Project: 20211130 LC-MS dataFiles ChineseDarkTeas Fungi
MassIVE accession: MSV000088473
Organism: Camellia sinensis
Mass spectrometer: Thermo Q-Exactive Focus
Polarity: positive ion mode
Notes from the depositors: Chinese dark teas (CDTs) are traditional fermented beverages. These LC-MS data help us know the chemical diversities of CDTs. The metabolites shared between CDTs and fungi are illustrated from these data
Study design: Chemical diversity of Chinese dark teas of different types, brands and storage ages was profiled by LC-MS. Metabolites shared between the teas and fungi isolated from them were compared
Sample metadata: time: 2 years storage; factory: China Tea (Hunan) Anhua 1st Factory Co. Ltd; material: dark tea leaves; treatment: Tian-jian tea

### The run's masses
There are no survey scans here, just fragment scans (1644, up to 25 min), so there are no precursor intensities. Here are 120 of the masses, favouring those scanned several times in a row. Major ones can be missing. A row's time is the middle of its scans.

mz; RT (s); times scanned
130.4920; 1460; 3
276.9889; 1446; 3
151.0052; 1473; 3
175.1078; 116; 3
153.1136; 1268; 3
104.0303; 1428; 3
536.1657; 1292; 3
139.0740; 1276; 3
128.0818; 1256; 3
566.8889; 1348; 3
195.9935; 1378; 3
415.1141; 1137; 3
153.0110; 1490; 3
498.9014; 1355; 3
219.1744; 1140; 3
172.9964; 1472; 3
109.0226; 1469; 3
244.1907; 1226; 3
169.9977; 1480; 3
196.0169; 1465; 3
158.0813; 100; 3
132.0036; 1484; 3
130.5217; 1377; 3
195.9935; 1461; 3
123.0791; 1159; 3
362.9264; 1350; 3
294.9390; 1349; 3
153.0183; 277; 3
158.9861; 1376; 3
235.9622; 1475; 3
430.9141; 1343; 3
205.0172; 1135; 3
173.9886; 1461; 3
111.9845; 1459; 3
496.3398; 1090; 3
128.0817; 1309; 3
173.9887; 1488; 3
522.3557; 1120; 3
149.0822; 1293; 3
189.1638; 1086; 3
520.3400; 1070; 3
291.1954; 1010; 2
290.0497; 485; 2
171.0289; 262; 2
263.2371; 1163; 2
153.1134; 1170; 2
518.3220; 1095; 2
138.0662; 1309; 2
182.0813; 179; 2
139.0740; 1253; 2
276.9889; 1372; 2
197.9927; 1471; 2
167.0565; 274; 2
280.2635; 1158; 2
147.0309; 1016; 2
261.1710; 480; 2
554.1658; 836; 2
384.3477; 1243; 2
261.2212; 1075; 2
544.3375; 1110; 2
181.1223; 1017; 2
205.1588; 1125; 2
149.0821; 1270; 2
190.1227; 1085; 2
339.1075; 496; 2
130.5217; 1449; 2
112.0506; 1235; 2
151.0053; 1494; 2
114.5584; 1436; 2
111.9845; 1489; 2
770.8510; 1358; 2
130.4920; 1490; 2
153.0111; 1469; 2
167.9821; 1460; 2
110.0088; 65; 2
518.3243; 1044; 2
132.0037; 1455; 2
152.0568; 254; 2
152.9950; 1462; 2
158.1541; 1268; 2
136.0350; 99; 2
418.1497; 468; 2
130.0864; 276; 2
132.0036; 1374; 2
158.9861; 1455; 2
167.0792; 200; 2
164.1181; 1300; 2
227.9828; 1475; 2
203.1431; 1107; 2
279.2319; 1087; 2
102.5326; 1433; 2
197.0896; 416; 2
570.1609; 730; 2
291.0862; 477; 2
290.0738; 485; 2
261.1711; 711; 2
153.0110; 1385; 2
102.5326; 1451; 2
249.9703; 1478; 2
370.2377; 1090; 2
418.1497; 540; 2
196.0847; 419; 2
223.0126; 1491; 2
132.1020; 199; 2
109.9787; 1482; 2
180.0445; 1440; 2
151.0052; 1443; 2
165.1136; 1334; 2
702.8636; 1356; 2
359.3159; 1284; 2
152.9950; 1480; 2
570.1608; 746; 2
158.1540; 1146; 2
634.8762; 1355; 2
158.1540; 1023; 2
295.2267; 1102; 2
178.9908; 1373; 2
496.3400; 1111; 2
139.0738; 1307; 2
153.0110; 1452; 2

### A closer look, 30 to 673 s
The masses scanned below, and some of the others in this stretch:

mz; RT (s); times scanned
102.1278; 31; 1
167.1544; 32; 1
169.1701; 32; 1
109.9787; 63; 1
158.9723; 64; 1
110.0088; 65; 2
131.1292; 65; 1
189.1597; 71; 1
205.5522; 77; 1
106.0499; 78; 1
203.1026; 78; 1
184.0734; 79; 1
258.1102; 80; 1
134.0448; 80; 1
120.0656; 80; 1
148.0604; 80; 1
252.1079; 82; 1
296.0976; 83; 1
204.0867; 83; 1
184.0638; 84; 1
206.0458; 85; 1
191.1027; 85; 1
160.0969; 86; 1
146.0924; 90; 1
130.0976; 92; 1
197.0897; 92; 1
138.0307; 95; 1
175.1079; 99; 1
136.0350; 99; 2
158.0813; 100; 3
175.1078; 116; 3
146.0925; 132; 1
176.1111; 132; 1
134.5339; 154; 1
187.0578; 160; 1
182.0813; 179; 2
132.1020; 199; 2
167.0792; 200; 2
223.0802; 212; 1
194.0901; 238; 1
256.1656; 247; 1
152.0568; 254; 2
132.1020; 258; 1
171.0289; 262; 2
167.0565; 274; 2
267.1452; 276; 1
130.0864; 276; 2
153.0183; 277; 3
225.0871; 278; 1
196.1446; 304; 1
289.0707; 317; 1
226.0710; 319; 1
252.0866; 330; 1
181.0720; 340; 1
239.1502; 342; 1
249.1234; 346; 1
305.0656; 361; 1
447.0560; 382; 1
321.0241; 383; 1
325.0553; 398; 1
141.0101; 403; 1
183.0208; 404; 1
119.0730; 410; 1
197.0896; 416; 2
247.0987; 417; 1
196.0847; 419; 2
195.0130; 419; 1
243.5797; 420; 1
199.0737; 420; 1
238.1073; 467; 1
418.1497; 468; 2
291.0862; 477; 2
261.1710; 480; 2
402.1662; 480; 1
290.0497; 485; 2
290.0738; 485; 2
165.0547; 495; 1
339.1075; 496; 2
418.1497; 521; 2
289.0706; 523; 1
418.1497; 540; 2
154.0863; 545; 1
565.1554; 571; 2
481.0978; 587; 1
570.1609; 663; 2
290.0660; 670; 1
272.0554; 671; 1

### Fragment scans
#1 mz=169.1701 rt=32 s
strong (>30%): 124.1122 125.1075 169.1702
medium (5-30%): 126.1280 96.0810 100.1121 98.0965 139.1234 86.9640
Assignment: Likely formula C10H20N2 ([M+H]+, ion C10H21N2+).
Assigned peaks: m/z 96.0810 C6H10N+ (C4H11N lost) | m/z 98.0965 C6H12N+ (C4H9N lost) | m/z 100.1121 C6H14N+ (C4H7N lost) | m/z 124.1122 C8H14N+ (C2H7N lost) | m/z 125.1075 C7H13N2+ (C3H8 lost) | m/z 126.1280 C8H16N+ (C2H5N lost) | m/z 139.1234 C8H15N2+ (C2H6 lost) | m/z 169.1702 precursor

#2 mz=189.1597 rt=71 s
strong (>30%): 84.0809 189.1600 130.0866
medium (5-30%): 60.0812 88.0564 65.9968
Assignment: Ion formula C9H21N2O2+; adduct and structure open. Class: Carboxylic acids and derivatives.
Assigned peaks: m/z 60.0812 C3H10N+ | m/z 84.0809 C5H10N+ | m/z 130.0866 C6H12NO2+ (C3H9N lost) | m/z 189.1600 precursor

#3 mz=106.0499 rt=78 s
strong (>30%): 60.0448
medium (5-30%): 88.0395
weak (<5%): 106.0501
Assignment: Ion formula C3H8NO3+; adduct and structure open. Class: Carboxylic acids and derivatives.
Assigned peaks: m/z 60.0448 C2H6NO+ (CH2O2 lost) | m/z 88.0395 C3H6NO2+ (H2O lost) | m/z 106.0501 precursor

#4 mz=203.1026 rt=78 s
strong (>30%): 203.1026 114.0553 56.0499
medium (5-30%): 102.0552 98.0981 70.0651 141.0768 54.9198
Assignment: Ion formula C8H15N2O4+; adduct and structure open. Class: Carboxylic acids and derivatives.
Assigned peaks: m/z 56.0499 C3H6N+ | m/z 70.0651 C4H8N+ | m/z 102.0552 C4H8NO2+ | m/z 114.0553 C5H8NO2+ (C3H7NO2 lost) | m/z 203.1026 precursor

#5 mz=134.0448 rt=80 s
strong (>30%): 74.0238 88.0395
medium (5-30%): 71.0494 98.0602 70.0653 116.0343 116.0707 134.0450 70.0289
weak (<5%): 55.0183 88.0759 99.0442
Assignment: Ion formula C4H8NO4+; adduct and structure open. Class: Carboxylic acids and derivatives.
Assigned peaks: m/z 55.0183 C3H3O+ (CH5NO3 lost) | m/z 70.0289 C3H4NO+ (CH2O2 + H2O lost) | m/z 74.0238 C2H4NO2+ (C2H4O2 lost) | m/z 88.0395 C3H6NO2+ (CH2O2 lost) | m/z 116.0343 C4H6NO3+ (H2O lost) | m/z 134.0450 precursor

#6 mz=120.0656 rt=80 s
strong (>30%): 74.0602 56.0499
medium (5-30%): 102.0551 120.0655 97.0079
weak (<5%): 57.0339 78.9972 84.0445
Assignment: Likely formula C4H9NO3 ([M+H]+, ion C4H10NO3+). Class: Carboxylic acids and derivatives.
Possible structures for C4H9NO3 [M+H]+ (probability): threonine, CC(O)C(N)C(=O)O, p=0.16 | none of these, p=0.84
Assigned peaks: m/z 56.0499 C3H6N+ (CH2O2 + H2O lost) | m/z 57.0339 C3H5O+ (CH5NO2 lost) | m/z 74.0602 C3H8NO+ (CH2O2 lost) | m/z 102.0551 C4H8NO2+ (H2O lost) | m/z 120.0655 precursor

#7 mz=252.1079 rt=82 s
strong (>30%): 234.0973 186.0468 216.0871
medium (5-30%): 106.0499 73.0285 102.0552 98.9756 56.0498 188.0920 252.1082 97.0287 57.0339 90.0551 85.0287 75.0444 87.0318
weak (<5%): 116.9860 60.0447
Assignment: Likely formula C9H17NO7 ([M+H]+, ion C9H18NO7+).
Possible structures for C9H17NO7 [M+H]+ (probability): CC(NC(C=O)C(O)C(O)C(O)CO)C(=O)O, p=0.18 | CC(OC(C(N)C=O)C(O)C(O)CO)C(=O)O, p=0.12 | N-(1-deoxy-fructopyranos-1-yl)-alanine betaine, CC(NCC1(O)OCC(O)C(O)C1O)C(=O)O, p=0.11 | N-(1-Deoxy-1-fructosyl)alanine, CC(NCC1(O)OC(CO)C(O)C1O)C(=O)O, p=0.04 | none of these, p=0.55
Assigned peaks: m/z 56.0498 C3H6N+ | m/z 57.0339 C3H5O+ | m/z 73.0285 C3H5O2+ | m/z 75.0444 C3H7O2+ | m/z 85.0287 C4H5O2+ | m/z 90.0551 C3H8NO2+ | m/z 97.0287 C5H5O2+ | m/z 102.0552 C4H8NO2+ | m/z 106.0499 C3H8NO3+ | m/z 188.0920 C8H14NO4+ (CH2O2 + H2O lost) | m/z 216.0871 C9H14NO5+ (2 H2O lost) | m/z 234.0973 C9H16NO6+ (H2O lost) | m/z 252.1082 precursor

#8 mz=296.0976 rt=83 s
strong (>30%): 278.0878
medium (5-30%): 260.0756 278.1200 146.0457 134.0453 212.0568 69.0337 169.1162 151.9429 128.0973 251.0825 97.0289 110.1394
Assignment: Likely formula C10H17NO9 ([M+H]+, ion C10H18NO9+).
Assigned peaks: m/z 69.0337 C4H5O+ | m/z 97.0289 C5H5O2+ | m/z 134.0453 C4H8NO4+ | m/z 146.0457 C5H8NO4+ | m/z 278.0878 C10H16NO8+ (H2O lost)

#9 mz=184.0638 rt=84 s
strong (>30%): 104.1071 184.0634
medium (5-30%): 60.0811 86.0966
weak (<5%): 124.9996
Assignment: Ion formula C5H14NO4S+; adduct and structure open. Class: Organic sulfuric acids and derivatives.
Assigned peaks: m/z 60.0811 C3H10N+ | m/z 86.0966 C5H12N+ (H2O4S lost) | m/z 104.1071 C5H14NO+ (SO3 lost) | m/z 184.0634 precursor

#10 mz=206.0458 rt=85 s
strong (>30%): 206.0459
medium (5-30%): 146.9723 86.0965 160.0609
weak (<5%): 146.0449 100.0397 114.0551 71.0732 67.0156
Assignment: [M+Na]+ of C5H13NO4S, probably choline sulfate, C[N+](C)(C)CCOS(=O)(=O)[O-]. Class: Organic sulfuric acids and derivatives.
Possible structures for C5H13NO4S [M+Na]+ (probability): choline sulfate, C[N+](C)(C)CCOS(=O)(=O)[O-], p=0.81 | none of these, p=0.19
Assigned peaks: m/z 67.0156 C2H4NaO+ | m/z 86.0965 C5H12N+ | m/z 100.0397 C4H6NO2+ | m/z 114.0551 C5H8NO2+ | m/z 146.9723 C2H4NaO4S+ (C3H9N lost) | m/z 206.0459 precursor

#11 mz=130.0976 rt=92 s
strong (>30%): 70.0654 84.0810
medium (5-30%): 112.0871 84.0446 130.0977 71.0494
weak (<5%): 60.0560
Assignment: Ion formula C5H12N3O+; adduct and structure open.
Possible structures for C5H11N3O [M+H]+ (probability): 4-guanidinobutanal, N=C(N)NCCCC=O, p=0.24 | 2-hydroxypyrrolidine-1-carboximidamide, N=C(N)N1CCCC1O, p=0.04 | none of these, p=0.72
Assigned peaks: m/z 70.0654 C4H8N+ (CH4N2O lost) | m/z 71.0494 C4H7O+ (CH5N3 lost) | m/z 84.0446 C4H6NO+ (CH6N2 lost) | m/z 112.0871 C5H10N3+ (H2O lost) | m/z 130.0977 precursor

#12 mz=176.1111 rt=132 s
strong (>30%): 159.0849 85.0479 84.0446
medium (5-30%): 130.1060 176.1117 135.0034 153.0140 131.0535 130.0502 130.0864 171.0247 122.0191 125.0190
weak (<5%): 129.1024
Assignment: Ion formula C7H15N2O3+; adduct and structure open. What was isolated is the M+1 isotope of that ion.

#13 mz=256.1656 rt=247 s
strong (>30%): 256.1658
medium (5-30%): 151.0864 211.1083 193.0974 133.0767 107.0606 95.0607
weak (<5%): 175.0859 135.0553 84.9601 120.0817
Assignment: Ion formula C12H22N3O3+; adduct and structure open.
Assigned peaks: m/z 95.0607 C5H7N2+ | m/z 107.0606 C6H7N2+ | m/z 120.0817 C8H10N+ | m/z 133.0767 C8H9N2+ | m/z 135.0553 C7H7N2O+ | m/z 151.0864 C8H11N2O+ | m/z 175.0859 C10H11N2O+ | m/z 193.0974 C10H13N2O2+ | m/z 211.1083 C10H15N2O3+ (C2H7N lost) | m/z 256.1658 precursor

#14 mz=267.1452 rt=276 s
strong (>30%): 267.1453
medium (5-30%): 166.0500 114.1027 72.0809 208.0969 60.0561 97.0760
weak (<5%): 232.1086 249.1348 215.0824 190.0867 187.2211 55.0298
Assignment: Likely formula C12H18N4O3 ([M+H]+, ion C12H19N4O3+). Class: Benzene and substituted derivatives.
Assigned peaks: m/z 55.0298 C2H3N2+ | m/z 72.0809 C4H10N+ | m/z 97.0760 C5H9N2+ | m/z 114.1027 C5H12N3+ | m/z 166.0500 C8H8NO3+ | m/z 190.0867 C11H12NO2+ (CH7N3O lost) | m/z 208.0969 C11H14NO3+ (CH5N3 lost) | m/z 232.1086 C12H14N3O2+ (H2O + NH3 lost) | m/z 249.1348 C12H17N4O2+ (H2O lost) | m/z 267.1453 precursor

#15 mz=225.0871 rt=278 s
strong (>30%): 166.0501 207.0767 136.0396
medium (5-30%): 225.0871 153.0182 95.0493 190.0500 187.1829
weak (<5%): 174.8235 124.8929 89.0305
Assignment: Likely formula C10H12N2O4 ([M+H]+, ion C10H13N2O4+).
Possible structures for C10H12N2O4 [M+H]+ (probability): NC(=O)CCNc1cc(C(=O)O)ccc1O (in silico), p=0.13 | none of these, p=0.87
Assigned peaks: m/z 95.0493 C6H7O+ | m/z 136.0396 C7H6NO2+ (C3H7NO2 lost) | m/z 153.0182 C7H5O4+ (C3H8N2 lost) | m/z 166.0501 C8H8NO3+ (C2H5NO lost) | m/z 190.0500 C10H8NO3+ (H2O + NH3 lost) | m/z 207.0767 C10H11N2O3+ (H2O lost) | m/z 225.0871 precursor

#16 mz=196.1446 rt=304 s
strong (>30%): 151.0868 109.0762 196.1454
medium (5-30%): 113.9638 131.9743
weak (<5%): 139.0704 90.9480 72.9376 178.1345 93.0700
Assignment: Ion formula C10H18N3O+; adduct and structure open.
Assigned peaks: m/z 109.0762 C6H9N2+ (C4H9NO lost) | m/z 151.0868 C8H11N2O+ (C2H7N lost) | m/z 196.1454 precursor

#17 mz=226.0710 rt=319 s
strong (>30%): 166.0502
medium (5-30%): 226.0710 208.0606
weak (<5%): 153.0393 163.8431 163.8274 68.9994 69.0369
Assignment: Likely formula C10H11NO5 ([M+H]+, ion C10H12NO5+). Class: Carboxylic acids and derivatives.
Possible structures for C10H11NO5 [M+H]+ (probability): O=C(O)CCNc1cc(C(=O)O)ccc1O (in silico), p=0.20 | none of these, p=0.80
Assigned peaks: m/z 166.0502 C8H8NO3+ (C2H4O2 lost) | m/z 208.0606 C10H10NO4+ (H2O lost) | m/z 226.0710 precursor

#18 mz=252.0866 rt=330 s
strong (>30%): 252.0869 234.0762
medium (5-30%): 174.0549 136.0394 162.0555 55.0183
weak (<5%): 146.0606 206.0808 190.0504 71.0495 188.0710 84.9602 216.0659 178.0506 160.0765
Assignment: Ion formula C12H14NO5+; adduct and structure open.
Assigned peaks: m/z 55.0183 C3H3O+ | m/z 71.0495 C4H7O+ | m/z 136.0394 C7H6NO2+ | m/z 146.0606 C9H8NO+ | m/z 162.0555 C9H8NO2+ (C3H6O3 lost) | m/z 174.0549 C10H8NO2+ (C2H6O3 lost) | m/z 188.0710 C11H10NO2+ (CH2O2 + H2O lost) | m/z 190.0504 C10H8NO3+ (C2H6O2 lost) | m/z 206.0808 C11H12NO3+ (CH2O2 lost) | m/z 234.0762 C12H12NO4+ (H2O lost) | m/z 252.0869 precursor

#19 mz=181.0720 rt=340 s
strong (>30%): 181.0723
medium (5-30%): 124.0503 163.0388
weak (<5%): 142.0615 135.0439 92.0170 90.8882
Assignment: Likely formula C7H8N4O2 ([M+H]+, ion C7H9N4O2+).
Possible structures for C7H8N4O2 [M+H]+ (probability): Theophylline, Cn1c(=O)c2[nH]cnc2n(C)c1=O, p=0.46 | 1,9-dimethyl-7H-purine-6,8-dione, Cn1cnc2c([nH]c(=O)n2C)c1=O, p=0.05 | Paraxanthine, Cn1c(O)nc2ncn(C)c2c1=O, p=0.05 | 1,7-dimethyl-9H-purine-6,8-dione, Cn1cnc2[nH]c(=O)n(C)c2c1=O, p=0.04 | 5,6-dimethyl-1H-imidazo[4,5-d]pyridazine-4,7-dione, Cn1c(=O)c2nc[nH]c2c(=O)n1C, p=0.03 | none of these, p=0.37
Assigned peaks: m/z 124.0503 C5H6N3O+ (C2H3NO lost) | m/z 142.0615 C5H8N3O2+ (C2HN lost) | m/z 163.0388 C7H5N3O2+• | m/z 181.0723 precursor

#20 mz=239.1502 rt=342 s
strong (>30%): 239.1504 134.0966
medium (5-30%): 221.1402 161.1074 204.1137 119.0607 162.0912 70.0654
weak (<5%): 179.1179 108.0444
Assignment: Ion formula C11H19N4O2+; adduct and structure open.
Assigned peaks: m/z 70.0654 C4H8N+ | m/z 119.0607 C7H7N2+ | m/z 134.0966 C9H12N+ | m/z 161.1074 C10H13N2+ (CH6N2O2 lost) | m/z 162.0912 C10H12NO+ (CH7N3O lost) | m/z 179.1179 C10H15N2O+ (CH4N2O lost) | m/z 204.1137 C11H14N3O+ (H2O + NH3 lost) | m/z 239.1504 precursor

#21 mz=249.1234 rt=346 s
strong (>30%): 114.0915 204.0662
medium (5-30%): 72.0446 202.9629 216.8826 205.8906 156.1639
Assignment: Ion formula probably C13H17N2O3+.
Possible structures for C13H16N2O3 [M+H]+ (probability): CN(C)C(=O)CCCn1c(=O)oc2ccccc21 (in silico), p=0.17 | none of these, p=0.83
Assigned peaks: m/z 72.0446 C3H6NO+ | m/z 114.0915 C6H12NO+ | m/z 204.0662 C11H10NO3+ (C2H7N lost)

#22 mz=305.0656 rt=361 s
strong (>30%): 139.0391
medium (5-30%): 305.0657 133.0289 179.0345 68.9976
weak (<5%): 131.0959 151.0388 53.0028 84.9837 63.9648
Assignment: Likely formula C15H12O7 ([M+H]+, ion C15H13O7+).
Possible structures for C15H12O7 [M+H]+ (probability): 5,7-dihydroxy-2-(3,4,5-trihydroxyphenyl)-4H-chromen-3-one, O=C1Cc2c(O)cc(O)cc2OC1c1cc(O)c(O)c(O)c1 (in silico), p=0.17 | O=C(O)C=CC1=CC(=O)OC2Cc3c(O)cc(O)cc3OC12, p=0.08 | 2-(3,4,5-trihydroxyphenyl)-2H-chromene-3,6,8-triol, OC1=Cc2cc(O)cc(O)c2OC1c1cc(O)c(O)c(O)c1, p=0.03 | none of these, p=0.72
Assigned peaks: m/z 53.0028 C3HO+ | m/z 68.9976 C3HO2+ | m/z 133.0289 C8H5O2+ | m/z 139.0391 C7H7O3+ | m/z 151.0388 C8H7O3+ | m/z 179.0345 C9H7O4+ | m/z 305.0657 precursor

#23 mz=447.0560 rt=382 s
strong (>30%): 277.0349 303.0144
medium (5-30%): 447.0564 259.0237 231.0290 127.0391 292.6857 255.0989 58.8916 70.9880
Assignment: Ion formula C20H15O12+; adduct and structure open. Class: Tannins.
Assigned peaks: m/z 127.0391 C6H7O3+ | m/z 231.0290 C12H7O5+ | m/z 259.0237 C13H7O6+ | m/z 277.0349 C13H9O7+ | m/z 447.0564 precursor

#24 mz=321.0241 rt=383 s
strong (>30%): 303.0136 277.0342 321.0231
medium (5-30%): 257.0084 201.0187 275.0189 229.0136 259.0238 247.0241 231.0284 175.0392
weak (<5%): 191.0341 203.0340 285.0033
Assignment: Ion formula C14H9O9+; adduct and structure open.
Assigned peaks: m/z 175.0392 C10H7O3+ | m/z 191.0341 C10H7O4+ | m/z 203.0340 C11H7O4+ | m/z 231.0284 C12H7O5+ (C2H2O4 lost) | m/z 247.0241 C12H7O6+ (C2H2O3 lost) | m/z 259.0238 C13H7O6+ (CH2O3 lost) | m/z 275.0189 C13H7O7+ (CH2O2 lost) | m/z 277.0342 C13H9O7+ (CO2 lost) | m/z 321.0231 precursor

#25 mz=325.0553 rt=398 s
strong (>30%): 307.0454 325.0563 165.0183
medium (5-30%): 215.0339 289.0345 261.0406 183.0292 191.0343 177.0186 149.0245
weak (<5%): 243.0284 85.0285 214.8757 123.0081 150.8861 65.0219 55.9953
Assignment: Ion formula probably C14H13O9+.
Assigned peaks: m/z 85.0285 C4H5O2+ | m/z 149.0245 C8H5O3+ | m/z 165.0183 C8H5O4+ | m/z 177.0186 C9H5O4+ | m/z 183.0292 C8H7O5+ | m/z 191.0343 C10H7O4+ | m/z 215.0339 C12H7O4+ | m/z 243.0284 C13H7O5+ | m/z 261.0406 C13H9O6+ (CH2O2 + H2O lost) | m/z 289.0345 C14H9O7+ (2 H2O lost) | m/z 307.0454 C14H11O8+ (H2O lost) | m/z 325.0563 precursor

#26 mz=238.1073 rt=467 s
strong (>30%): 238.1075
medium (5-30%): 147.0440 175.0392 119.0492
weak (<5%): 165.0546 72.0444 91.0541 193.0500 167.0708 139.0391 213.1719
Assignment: Ion formula C12H16NO4+; adduct and structure open.
Assigned peaks: m/z 72.0444 C3H6NO+ | m/z 91.0541 C7H7+ | m/z 119.0492 C8H7O+ | m/z 139.0391 C7H7O3+ (C5H9NO lost) | m/z 147.0440 C9H7O2+ (C3H9NO2 lost) | m/z 165.0546 C9H9O3+ (C3H7NO lost) | m/z 167.0708 C9H11O3+ (C3H5NO lost) | m/z 175.0392 C10H7O3+ | m/z 193.0500 C10H9O4+ (C2H7N lost) | m/z 238.1075 precursor

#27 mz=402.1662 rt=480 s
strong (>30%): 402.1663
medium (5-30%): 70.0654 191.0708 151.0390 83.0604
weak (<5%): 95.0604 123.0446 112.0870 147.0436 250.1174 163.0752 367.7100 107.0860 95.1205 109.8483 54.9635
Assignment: Formula candidates: C20H24N3O6+, score 0.83. Top candidate: [M+H]+ of C20H23N3O6. If C20H24N3O6+: peaks explained: 191.0708 C11H11O3+, 163.0752 C10H11O2+, 151.0390 C8H7O3+, 147.0436 C9H7O2+, 123.0446 C7H7O2+, 112.0870 C5H10N3+, 107.0860 C8H11+, 95.0604 C5H7N2+, 83.0604 C4H7N2+, 70.0654 C4H8N+. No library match.

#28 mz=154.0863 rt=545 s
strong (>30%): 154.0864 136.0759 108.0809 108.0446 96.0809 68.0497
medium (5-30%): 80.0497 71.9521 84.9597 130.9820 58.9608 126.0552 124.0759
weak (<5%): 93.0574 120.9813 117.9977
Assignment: Likely formula C8H11NO2 ([M+H]+, ion C8H12NO2+).
Possible structures for C8H11NO2 [M+H]+ (probability): CCn1cccc1C(=O)CO (in silico), p=0.18 | none of these, p=0.82
Assigned peaks: m/z 68.0497 C4H6N+ (C4H6O2 lost) | m/z 80.0497 C5H6N+ (C3H6O2 lost) | m/z 96.0809 C6H10N+ (C2H2O2 lost) | m/z 108.0446 C6H6NO+ (C2H6O lost) | m/z 108.0809 C7H10N+ (CH2O2 lost) | m/z 124.0759 C7H10NO+ (CH2O lost) | m/z 126.0552 C6H8NO2+ (C2H4 lost) | m/z 136.0759 C8H10NO+ (H2O lost) | m/z 154.0864 precursor

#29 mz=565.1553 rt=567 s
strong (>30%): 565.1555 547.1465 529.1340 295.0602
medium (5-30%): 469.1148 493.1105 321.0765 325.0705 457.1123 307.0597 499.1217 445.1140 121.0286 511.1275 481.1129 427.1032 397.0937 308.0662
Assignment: Tentative: Schaftoside (C26H28O14, [M+H]+), OC1C(O)COC(c2c(O)c(C3OC(CO)C(O)C(O)C3O)c(O)c3c(=O)cc(-c4ccc(O)cc4)oc23)C1O, or a close isomer. Belongs to Flavonoids.
Assigned peaks: m/z 121.0286 C7H5O2+ | m/z 295.0602 C17H11O5+ | m/z 307.0597 C18H11O5+ | m/z 321.0765 C19H13O5+ | m/z 325.0705 C18H13O6+ | m/z 427.1032 C22H19O9+ | m/z 445.1140 C22H21O10+ | m/z 457.1123 C23H21O10+ | m/z 469.1148 C24H21O10+ | m/z 481.1129 C25H21O10+ | m/z 529.1340 C26H25O12+ (2 H2O lost) | m/z 547.1465 C26H27O13+ (H2O lost) | m/z 565.1555 precursor

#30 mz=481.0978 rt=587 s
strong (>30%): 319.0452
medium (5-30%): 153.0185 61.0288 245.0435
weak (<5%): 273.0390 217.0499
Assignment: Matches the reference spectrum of Myricetin-3-O-galactoside. Formula C21H20O13, ion [M+H]+, structure O=c1c(OC2OC(CO)C(O)C(O)C2O)c(-c2cc(O)c(O)c(O)c2)oc2cc(O)cc(O)c12. Stereochemistry is not determined. Belongs to Phenylpropanoids and polyketides / Flavonoids.
Assigned peaks: m/z 61.0288 C2H5O2+ | m/z 153.0185 C7H5O4+ | m/z 217.0499 C12H9O4+ | m/z 273.0390 C14H9O6+ | m/z 319.0452 C15H11O8+

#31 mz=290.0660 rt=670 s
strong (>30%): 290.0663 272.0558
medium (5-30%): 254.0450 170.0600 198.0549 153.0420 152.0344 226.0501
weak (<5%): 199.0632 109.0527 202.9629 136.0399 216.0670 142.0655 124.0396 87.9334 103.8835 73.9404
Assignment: [M+H]+ of C14H11NO6; best candidate, uncertain: 5-(3-carboxy-4-hydroxyanilino)-2-hydroxybenzoic acid, O=C(O)c1cc(Nc2ccc(O)c(C(=O)O)c2)ccc1O. Class: Benzene and substituted derivatives.
Possible structures for C14H11NO6 [M+H]+ (probability): 5-(3-carboxy-4-hydroxyanilino)-2-hydroxybenzoic acid, O=C(O)c1cc(Nc2ccc(O)c(C(=O)O)c2)ccc1O, p=0.52 | 3-(5-carboxy-2-hydroxyanilino)-4-hydroxybenzoic acid, O=C(O)c1ccc(O)c(Nc2cc(C(=O)O)ccc2O)c1, p=0.11 | O=C(O)c1cccc(O)c1Nc1c(O)cccc1C(=O)O (in silico), p=0.03 | none of these, p=0.34
Assigned peaks: m/z 124.0396 C6H6NO2+ | m/z 136.0399 C7H6NO2+ | m/z 142.0655 C10H8N+ | m/z 152.0344 C7H6NO3+ | m/z 153.0420 C7H7NO3+• | m/z 170.0600 C11H8NO+ | m/z 198.0549 C12H8NO2+ (C2H4O4 lost) | m/z 226.0501 C13H8NO3+ (CH2O2 + H2O lost) | m/z 254.0450 C14H8NO4+ (2 H2O lost) | m/z 272.0558 C14H10NO5+ (H2O lost) | m/z 290.0663 precursor

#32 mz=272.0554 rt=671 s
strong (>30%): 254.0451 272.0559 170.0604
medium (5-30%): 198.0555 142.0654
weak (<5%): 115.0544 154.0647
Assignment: Comes out with scan 31, and together they fit one molecule, C14H11NO6, as [M+H]+ there and [M+H-H2O]+ here. So this ion is probably C14H10NO5+.
Assigned peaks: m/z 115.0544 C9H7+ | m/z 142.0654 C10H8N+ | m/z 170.0604 C11H8NO+ | m/z 198.0555 C12H8NO2+ (C2H2O3 lost) | m/z 254.0451 C14H8NO4+ (H2O lost) | m/z 272.0559 precursor

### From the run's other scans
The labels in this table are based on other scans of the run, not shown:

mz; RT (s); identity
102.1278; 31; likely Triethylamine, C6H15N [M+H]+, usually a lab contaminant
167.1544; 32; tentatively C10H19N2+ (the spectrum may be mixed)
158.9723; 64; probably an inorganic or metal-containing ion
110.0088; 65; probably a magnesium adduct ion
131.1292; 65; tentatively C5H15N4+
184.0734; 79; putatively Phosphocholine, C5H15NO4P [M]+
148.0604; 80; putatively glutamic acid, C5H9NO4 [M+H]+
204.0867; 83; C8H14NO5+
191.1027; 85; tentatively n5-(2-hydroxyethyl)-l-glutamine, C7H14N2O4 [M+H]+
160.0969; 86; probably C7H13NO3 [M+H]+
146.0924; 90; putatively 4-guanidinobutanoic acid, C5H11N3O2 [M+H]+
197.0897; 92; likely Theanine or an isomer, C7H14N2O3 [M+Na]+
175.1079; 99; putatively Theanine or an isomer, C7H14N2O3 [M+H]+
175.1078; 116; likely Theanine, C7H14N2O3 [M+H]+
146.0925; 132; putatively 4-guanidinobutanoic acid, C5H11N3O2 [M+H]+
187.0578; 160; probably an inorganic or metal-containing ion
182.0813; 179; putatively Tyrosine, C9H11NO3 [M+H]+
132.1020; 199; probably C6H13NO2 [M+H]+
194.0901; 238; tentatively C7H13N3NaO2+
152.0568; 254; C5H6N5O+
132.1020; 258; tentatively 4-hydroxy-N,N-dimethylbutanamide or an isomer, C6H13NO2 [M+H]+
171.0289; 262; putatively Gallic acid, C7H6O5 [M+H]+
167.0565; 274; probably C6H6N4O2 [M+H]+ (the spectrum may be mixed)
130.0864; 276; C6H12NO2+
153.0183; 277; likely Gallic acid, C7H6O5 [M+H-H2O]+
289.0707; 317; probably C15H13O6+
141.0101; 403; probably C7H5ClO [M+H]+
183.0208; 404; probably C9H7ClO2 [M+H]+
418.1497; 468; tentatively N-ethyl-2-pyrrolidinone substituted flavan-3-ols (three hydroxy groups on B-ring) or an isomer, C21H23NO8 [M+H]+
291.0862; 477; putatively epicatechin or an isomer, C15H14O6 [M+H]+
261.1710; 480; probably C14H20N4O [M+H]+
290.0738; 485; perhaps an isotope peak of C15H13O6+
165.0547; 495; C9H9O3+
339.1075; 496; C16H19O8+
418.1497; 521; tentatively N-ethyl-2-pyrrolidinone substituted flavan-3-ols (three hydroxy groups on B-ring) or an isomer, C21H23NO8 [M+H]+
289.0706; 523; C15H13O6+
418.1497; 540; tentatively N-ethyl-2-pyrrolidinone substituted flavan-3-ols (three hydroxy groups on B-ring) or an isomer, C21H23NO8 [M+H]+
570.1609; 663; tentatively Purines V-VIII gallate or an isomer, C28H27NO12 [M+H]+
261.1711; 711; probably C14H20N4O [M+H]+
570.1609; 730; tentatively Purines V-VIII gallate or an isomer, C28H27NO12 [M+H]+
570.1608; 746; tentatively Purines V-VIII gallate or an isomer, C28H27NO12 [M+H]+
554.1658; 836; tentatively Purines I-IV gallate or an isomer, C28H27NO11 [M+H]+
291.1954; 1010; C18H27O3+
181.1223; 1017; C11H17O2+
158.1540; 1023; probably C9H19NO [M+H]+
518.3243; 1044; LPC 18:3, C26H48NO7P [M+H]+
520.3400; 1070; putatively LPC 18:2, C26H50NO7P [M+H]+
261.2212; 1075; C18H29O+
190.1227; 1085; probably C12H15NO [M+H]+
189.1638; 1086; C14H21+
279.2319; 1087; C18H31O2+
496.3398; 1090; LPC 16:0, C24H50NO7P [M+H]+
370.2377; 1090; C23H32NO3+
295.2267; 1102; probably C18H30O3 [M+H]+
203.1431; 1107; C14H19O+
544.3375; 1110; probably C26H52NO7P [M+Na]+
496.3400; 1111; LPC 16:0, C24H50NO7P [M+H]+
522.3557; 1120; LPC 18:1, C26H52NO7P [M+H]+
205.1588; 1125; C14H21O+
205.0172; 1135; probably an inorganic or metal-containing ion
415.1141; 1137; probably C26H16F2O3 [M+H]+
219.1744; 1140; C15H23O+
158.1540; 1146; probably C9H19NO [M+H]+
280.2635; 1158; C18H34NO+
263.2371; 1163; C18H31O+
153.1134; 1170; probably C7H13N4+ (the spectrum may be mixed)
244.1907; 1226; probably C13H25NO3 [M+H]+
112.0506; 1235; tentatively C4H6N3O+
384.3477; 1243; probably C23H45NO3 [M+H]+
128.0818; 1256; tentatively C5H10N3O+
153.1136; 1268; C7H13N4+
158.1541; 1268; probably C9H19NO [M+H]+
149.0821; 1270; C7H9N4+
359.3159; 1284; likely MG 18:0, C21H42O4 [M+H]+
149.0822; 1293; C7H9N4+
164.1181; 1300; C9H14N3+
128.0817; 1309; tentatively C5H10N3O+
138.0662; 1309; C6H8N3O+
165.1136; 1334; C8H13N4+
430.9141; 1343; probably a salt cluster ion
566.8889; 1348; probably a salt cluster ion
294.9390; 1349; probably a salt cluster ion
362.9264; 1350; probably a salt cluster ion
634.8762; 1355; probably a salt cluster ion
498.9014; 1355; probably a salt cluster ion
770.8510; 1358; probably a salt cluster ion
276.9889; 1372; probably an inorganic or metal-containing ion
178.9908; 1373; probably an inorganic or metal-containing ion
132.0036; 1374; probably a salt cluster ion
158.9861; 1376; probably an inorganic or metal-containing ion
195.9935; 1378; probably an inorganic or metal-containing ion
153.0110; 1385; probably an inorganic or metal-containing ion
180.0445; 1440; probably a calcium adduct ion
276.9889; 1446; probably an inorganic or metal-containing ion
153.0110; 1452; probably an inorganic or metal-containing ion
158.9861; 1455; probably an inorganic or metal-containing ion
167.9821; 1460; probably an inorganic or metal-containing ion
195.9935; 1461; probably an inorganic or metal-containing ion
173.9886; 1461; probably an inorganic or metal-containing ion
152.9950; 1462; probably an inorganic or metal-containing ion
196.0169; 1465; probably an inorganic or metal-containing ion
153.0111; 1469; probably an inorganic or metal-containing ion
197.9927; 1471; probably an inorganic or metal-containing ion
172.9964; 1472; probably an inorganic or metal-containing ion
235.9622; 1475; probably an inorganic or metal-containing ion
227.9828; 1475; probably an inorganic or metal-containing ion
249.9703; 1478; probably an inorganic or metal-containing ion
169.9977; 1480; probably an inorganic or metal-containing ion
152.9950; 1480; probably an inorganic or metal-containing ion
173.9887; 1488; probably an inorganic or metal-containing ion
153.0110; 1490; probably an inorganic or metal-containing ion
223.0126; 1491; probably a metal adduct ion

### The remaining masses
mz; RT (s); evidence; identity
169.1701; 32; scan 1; probably C10H20N2 [M+H]+
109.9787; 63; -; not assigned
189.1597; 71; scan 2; C9H21N2O2+
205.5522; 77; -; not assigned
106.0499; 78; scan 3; C3H8NO3+
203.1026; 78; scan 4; C8H15N2O4+
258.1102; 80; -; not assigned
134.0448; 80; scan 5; C4H8NO4+
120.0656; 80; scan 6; probably C4H9NO3 [M+H]+
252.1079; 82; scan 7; probably C9H17NO7 [M+H]+
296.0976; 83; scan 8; probably C10H17NO9 [M+H]+
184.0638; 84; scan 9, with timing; probably [M+H]+ of the molecule that gives 206.0458 (likely choline sulfate)
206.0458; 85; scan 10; likely choline sulfate, C5H13NO4S [M+Na]+
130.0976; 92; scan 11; C5H12N3O+
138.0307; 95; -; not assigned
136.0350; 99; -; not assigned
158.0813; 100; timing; probably [M+H-NH3]+ of the molecule that gives 175.1079 (putatively Theanine or an isomer)
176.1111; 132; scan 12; perhaps an isotope peak of C7H15N2O3+
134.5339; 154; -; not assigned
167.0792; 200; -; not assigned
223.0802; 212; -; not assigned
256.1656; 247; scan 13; C12H22N3O3+
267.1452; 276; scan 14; probably C12H18N4O3 [M+H]+
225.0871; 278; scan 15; probably C10H12N2O4 [M+H]+
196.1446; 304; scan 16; C10H18N3O+
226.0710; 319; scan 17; probably C10H11NO5 [M+H]+
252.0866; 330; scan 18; C12H14NO5+
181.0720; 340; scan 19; probably C7H8N4O2 [M+H]+
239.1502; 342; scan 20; C11H19N4O2+
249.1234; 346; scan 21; tentatively C13H17N2O3+
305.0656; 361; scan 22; probably C15H12O7 [M+H]+
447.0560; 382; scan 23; C20H15O12+
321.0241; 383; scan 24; C14H9O9+
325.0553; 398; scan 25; tentatively C14H13O9+
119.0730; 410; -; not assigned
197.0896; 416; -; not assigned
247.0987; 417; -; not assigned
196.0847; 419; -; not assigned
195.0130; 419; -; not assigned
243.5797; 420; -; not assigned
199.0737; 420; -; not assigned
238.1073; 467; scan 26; C12H16NO4+
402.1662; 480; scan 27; not assigned
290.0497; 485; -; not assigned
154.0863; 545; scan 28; probably C8H11NO2 [M+H]+
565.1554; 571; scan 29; tentatively Schaftoside or an isomer, C26H28O14 [M+H]+
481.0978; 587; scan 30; putatively Myricetin-3-O-galactoside or an isomer, C21H20O13 [M+H]+
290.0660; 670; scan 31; tentatively 5-(3-carboxy-4-hydroxyanilino)-2-hydroxybenzoic acid, C14H11NO6 [M+H]+
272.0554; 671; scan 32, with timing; probably [M+H-H2O]+ of the molecule that gives 290.0660 (C14H11NO6)
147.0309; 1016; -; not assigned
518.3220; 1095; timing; probably [M+Na]+ of the molecule that gives 496.3398 (LPC 16:0)
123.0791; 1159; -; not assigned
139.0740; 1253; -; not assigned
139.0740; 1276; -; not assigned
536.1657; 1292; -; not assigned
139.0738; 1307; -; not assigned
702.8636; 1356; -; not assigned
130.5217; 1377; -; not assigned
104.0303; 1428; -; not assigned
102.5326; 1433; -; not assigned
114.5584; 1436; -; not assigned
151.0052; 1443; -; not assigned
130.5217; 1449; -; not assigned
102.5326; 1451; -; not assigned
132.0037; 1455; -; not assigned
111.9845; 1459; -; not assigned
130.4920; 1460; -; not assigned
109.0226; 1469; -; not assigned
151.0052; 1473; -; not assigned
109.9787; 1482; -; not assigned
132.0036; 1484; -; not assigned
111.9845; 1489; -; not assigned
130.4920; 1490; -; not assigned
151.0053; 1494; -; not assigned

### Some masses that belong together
- At 85 s, 2 masses probably come from one molecule, likely choline sulfate (C5H13NO4S): 206.0458 [M+Na]+ and 184.0638 [M+H]+.
- At 99 s, 2 masses probably come from one molecule, putatively Theanine or an isomer (C7H14N2O3): 175.1079 [M+H]+ and 158.0813 [M+H-NH3]+.
- At 670 s, 2 masses probably come from one molecule, tentatively 5-(3-carboxy-4-hydroxyanilino)-2-hydroxybenzoic acid (C14H11NO6): 290.0660 [M+H]+ and 272.0554 [M+H-H2O]+.
- At 1090 s, 2 masses probably come from one molecule, LPC 16:0 (C24H50NO7P): 496.3398 [M+H]+ and 518.3220 [M+Na]+.